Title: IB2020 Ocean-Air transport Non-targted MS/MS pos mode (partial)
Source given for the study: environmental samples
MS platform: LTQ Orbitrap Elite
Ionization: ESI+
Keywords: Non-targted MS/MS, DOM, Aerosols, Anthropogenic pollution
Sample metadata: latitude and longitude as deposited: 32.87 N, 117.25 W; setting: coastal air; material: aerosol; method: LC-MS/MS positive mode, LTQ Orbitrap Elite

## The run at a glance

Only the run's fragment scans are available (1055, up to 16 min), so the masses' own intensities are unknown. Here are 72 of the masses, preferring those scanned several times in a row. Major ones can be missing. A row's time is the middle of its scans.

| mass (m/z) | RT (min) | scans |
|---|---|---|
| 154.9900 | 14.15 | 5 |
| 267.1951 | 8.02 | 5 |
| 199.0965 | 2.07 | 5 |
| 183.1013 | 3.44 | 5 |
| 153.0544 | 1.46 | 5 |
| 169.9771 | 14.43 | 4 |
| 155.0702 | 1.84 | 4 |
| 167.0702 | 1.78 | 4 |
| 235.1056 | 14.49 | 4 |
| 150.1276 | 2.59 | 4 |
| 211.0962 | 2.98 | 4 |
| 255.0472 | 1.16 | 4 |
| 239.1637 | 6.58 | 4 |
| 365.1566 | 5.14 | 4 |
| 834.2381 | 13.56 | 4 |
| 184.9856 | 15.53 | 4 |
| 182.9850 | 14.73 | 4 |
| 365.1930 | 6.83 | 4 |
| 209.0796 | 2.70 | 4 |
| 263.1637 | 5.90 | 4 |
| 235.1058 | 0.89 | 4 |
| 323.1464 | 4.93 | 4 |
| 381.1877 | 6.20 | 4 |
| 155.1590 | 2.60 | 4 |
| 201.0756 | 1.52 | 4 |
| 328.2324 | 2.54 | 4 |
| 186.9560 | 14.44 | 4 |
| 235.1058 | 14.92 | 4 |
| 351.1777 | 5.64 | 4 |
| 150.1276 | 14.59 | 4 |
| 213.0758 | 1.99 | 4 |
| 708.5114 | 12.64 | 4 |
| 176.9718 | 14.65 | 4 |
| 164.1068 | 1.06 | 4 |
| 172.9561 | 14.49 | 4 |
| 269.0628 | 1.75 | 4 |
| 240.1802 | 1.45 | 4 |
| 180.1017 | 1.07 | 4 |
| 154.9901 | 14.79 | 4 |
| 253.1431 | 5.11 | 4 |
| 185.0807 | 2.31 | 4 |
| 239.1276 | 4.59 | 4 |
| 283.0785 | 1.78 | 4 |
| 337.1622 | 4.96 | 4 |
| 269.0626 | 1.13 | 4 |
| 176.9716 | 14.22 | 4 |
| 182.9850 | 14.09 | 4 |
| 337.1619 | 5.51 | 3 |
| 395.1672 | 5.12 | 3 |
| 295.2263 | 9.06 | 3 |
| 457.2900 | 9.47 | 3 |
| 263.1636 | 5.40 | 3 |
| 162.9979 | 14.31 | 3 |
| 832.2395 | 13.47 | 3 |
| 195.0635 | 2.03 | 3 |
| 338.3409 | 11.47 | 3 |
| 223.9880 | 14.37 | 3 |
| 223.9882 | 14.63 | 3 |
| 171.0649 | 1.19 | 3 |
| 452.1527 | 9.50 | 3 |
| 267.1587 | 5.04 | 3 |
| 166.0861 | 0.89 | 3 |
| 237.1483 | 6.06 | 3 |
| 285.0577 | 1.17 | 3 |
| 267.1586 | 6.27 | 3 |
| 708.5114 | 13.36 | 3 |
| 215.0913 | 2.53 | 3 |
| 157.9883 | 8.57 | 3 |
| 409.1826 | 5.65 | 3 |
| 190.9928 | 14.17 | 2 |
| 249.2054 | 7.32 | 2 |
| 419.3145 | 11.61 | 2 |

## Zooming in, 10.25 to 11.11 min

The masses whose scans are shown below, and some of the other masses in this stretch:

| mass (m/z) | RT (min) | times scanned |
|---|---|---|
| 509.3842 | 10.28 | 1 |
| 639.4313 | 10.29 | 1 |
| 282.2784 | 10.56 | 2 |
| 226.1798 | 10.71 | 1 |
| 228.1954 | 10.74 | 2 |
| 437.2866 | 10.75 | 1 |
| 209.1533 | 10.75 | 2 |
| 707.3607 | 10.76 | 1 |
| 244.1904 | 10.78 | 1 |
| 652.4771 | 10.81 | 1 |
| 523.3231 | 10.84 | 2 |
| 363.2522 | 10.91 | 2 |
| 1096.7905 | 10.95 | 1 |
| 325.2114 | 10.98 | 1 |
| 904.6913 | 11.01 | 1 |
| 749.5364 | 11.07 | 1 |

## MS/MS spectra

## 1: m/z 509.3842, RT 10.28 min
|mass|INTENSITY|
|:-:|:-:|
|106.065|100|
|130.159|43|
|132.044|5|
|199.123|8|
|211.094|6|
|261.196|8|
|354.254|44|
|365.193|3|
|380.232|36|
[M+H]+ of C31H48N4O2; best candidate, uncertain: CCCCCCCCNC(=O)Nc1ccc(Cc2ccc(NC(=O)NCCCCCCCC)cc2)cc1. (p = 0.64). Likely class: Benzene and substituted derivatives.
Possible structures for C31H48N4O2 [M+H]+ (probability): CCCCCCCCNC(=O)Nc1ccc(Cc2ccc(NC(=O)NCCCCCCCC)cc2)cc1: 0.64; CCCCC(CC)CNC(=O)Nc1ccc(Cc2ccc(NC(=O)NCC(CC)CCCC)cc2)cc1: 0.04; other: 0.32
Peaks: 106.065 = C7H8N+; 130.159 = C8H20N+; 132.044 = C8H6NO+; 199.123 = C13H15N2+; 261.196 = C16H25N2O+; 354.254 = C22H32N3O+; 380.232 = C23H30N3O2+

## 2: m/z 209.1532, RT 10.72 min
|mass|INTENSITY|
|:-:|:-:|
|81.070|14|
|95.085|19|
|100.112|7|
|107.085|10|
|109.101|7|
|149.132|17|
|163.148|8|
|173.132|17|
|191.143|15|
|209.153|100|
C13H21O2+; most likely C13H20O2 as [M+H]+. No structure assigned. (p = 0.72).
Peaks: 81.070 = C6H9+; 95.085 = C7H11+; 107.085 = C8H11+; 109.101 = C8H13+; 149.132 = C11H17+ (loss of C2H4O2); 163.148 = C12H19+ (loss of CH2O2); 173.132 = C13H17+ (loss of 2 H2O); 191.143 = C13H19O+ (loss of H2O); 209.153 = C13H21O2+ (precursor)

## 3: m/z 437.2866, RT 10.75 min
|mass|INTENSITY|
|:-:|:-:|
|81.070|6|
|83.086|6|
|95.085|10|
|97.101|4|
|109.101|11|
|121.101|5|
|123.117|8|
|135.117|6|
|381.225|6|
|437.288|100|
Formula candidates: C23H42NaO6+, score 0.13; C29H41OS+, score 0.12. Precursor loses C4H8 to 381.225. Low-mass fragments fit 135.117 C10H15+, 123.117 C9H15+, 121.101 C9H13+, 109.101 C8H13+, 97.101 C7H13+, 95.085 C7H11+, 83.086 C6H11+, 81.070 C6H9+.

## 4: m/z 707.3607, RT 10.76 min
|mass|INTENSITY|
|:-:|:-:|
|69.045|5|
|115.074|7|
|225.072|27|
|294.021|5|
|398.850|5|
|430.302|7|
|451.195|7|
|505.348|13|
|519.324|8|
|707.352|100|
Low-mass fragments fit 69.045 C3H5N2+.

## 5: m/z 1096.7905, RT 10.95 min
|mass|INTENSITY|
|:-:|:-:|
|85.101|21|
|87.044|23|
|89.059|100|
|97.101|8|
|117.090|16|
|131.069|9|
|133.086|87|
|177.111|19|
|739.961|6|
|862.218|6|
Tentatively CCCCCCCCCCCCCCCCOCCOCCOCCOCCOCCOCCOCCOCCOCCOCCOCCOCCOCCOCCOCCOCCOCCOCCOCCO or a related isomer (C54H110O20, [M+NH4]+). (p = 0.51).
Possible structures for C54H110O20 [M+NH4]+ (probability): CCCCCCCCCCCCCCCCOCCOCCOCCOCCOCCOCCOCCOCCOCCOCCOCCOCCOCCOCCOCCOCCOCCOCCOCCO: 0.36; other: 0.64
Peaks: 85.101 = C6H13+; 87.044 = C4H7O2+; 89.059 = C4H9O2+; 97.101 = C7H13+; 117.090 = C6H13O2+; 131.069 = C6H11O3+; 133.086 = C6H13O3+; 177.111 = C8H17O4+

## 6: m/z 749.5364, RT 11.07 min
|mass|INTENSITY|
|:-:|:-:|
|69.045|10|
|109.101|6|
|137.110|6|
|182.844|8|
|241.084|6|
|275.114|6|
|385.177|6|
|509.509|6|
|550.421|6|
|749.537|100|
Ion formula C38H78NaO12+; adduct and structure open. This ion alone may not settle the call.

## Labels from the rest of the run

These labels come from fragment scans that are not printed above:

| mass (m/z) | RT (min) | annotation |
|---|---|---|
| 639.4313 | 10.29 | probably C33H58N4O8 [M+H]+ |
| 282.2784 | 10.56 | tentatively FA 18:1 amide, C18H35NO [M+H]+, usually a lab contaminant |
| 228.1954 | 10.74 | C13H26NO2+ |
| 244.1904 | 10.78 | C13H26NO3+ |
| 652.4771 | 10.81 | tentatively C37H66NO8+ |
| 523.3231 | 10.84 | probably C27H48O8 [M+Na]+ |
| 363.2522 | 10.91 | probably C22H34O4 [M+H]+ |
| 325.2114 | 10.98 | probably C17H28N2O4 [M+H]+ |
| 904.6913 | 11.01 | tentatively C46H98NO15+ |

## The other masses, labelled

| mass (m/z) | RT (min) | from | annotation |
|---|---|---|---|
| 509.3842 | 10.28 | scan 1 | tentatively CCCCCCCCNC(=O)Nc1ccc(Cc2ccc(NC(=O)NCCCCCCCC)cc2)cc1, C31H48N4O2 [M+H]+, usually a lab contaminant |
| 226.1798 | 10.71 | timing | probably [M+NH4]+ of the molecule that gives 209.1533 (C13H20O2) |
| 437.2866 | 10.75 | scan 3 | no label |
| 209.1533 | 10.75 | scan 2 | probably C13H20O2 [M+H]+ |
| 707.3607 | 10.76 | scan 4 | no label |
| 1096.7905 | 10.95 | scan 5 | tentatively CCCCCCCCCCCCCCCCOCCOCCOCCOCCOCCOCCOCCOCCOCCOCCOCCOCCOCCOCCOCCOCCOCCOCCOCCO or an isomer, C54H110O20 [M+NH4]+, usually a lab contaminant |
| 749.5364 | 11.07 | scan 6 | probably C38H78NaO12+ |

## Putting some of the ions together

- At 10.75 min, 2 masses probably come from one molecule, C13H20O2: 209.1533 [M+H]+ and 226.1798 [M+NH4]+.